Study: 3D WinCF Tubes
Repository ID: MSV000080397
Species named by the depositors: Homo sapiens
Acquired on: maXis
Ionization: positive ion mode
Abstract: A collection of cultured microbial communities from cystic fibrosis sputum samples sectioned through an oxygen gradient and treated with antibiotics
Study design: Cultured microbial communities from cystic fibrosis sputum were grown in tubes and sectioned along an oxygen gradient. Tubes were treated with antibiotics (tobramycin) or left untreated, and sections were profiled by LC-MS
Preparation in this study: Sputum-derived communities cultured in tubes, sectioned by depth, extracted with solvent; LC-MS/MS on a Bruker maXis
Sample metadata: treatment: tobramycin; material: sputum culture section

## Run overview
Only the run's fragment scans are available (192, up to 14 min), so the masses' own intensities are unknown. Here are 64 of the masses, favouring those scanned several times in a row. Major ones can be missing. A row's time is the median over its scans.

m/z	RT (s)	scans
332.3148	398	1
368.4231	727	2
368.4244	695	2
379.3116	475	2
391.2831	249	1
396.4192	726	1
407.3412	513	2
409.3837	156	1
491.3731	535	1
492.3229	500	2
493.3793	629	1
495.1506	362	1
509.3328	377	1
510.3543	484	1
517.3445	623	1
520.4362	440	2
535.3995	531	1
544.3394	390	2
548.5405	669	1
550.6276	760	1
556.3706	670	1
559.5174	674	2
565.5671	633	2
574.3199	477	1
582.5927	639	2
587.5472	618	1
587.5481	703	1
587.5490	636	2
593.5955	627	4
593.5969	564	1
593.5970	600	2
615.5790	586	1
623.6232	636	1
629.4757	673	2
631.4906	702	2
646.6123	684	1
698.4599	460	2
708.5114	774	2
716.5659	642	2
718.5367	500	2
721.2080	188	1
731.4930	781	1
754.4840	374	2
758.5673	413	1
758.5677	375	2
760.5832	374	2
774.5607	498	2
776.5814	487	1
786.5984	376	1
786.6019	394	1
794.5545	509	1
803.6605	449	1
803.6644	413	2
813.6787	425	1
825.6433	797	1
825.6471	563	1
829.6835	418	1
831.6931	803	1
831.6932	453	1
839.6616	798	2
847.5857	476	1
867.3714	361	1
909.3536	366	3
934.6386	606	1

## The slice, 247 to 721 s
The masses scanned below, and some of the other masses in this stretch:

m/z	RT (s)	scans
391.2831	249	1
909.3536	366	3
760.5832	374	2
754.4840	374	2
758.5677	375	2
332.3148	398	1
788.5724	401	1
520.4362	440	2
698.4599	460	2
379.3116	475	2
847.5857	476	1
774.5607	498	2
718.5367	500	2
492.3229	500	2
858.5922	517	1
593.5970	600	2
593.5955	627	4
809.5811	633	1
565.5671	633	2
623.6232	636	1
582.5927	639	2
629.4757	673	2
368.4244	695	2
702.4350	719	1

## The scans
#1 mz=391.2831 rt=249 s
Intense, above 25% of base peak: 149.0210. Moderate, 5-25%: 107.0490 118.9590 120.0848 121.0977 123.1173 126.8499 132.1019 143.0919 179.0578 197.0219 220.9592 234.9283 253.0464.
The ion is C24H39O4+. Some main peaks are unassigned, so the spectrum may be mixed.

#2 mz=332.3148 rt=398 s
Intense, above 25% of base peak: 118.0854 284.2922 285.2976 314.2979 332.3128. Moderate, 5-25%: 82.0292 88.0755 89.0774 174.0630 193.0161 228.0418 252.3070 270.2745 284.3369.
Ion formula probably C19H42NO3+. Estimated probability 0.60.
Peaks: 332.3128: C19H42NO3+ (precursor); 284.2922: C18H38NO+ (CH4O2 lost); 118.0854: C5H12NO2+; 88.0755: C4H10NO+

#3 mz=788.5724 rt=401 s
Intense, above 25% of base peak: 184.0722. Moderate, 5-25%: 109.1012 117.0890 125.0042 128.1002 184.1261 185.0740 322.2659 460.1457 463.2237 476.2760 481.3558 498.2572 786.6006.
Small ions: 109.1012 C8H13+.

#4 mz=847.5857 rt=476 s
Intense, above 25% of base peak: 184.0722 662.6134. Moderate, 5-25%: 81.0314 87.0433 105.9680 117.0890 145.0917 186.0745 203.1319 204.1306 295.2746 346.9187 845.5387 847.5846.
Ion formula probably C44H84N2O11P+. Another ion of the same compound would help confirm this. Estimated probability 0.58.
Peaks: 847.5846: C44H84N2O11P+ (precursor); 295.2746: C18H35N2O+; 105.9680: CHNO3P+; 87.0433: C4H7O2+

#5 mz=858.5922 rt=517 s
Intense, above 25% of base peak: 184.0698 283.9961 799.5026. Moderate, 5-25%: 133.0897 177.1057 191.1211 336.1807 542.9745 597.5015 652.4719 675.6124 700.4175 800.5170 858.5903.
Ion formula probably C46H85NO11P+. This scan alone may not settle the call.

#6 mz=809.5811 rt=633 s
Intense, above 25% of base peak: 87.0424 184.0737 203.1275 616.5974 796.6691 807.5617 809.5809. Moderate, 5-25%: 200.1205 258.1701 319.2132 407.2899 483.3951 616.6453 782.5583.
Ion formula probably C45H82N2O8P+.
Peaks: 809.5809: C45H82N2O8P+ (precursor); 258.1701: C13H24NO4+; 203.1275: C10H19O4+; 87.0424: C4H7O2+

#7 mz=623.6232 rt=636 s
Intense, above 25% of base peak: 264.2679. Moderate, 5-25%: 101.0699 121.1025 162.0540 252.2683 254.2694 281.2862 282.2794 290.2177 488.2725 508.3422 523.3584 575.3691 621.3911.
Small ions: 101.0699 C4H9N2O+.

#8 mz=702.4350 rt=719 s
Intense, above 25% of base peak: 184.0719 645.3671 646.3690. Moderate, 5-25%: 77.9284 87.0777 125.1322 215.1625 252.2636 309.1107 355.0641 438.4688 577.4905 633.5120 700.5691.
A weak lead: PS 30:3, C36H64NO10P, [M+H]+. Estimated probability 0.58.
Peaks: 646.3690: C32H57NO10P+ (C4H8 lost); 438.4688: C29H60NO+; 215.1625: C12H23O3+; 125.1322: C9H17+

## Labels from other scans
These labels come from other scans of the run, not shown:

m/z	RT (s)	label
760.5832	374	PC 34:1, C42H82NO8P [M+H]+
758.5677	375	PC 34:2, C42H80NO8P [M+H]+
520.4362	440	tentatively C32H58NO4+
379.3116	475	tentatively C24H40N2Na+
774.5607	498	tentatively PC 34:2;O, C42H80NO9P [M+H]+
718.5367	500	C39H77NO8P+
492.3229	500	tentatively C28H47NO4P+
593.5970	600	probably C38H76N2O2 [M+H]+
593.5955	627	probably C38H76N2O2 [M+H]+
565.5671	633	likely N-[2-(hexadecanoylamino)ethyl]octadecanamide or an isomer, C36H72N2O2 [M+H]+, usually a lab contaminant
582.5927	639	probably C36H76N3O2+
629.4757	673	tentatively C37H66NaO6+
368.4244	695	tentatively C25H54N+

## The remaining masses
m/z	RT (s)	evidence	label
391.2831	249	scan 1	probably C24H39O4+ (the spectrum may be mixed)
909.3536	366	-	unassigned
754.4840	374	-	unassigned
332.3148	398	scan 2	tentatively C19H42NO3+
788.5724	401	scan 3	unassigned
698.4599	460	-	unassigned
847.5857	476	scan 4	tentatively C44H84N2O11P+
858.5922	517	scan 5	tentatively C46H85NO11P+
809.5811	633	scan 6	tentatively C45H82N2O8P+
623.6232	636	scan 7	unassigned
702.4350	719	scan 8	tentatively PS 30:3, C36H64NO10P [M+H]+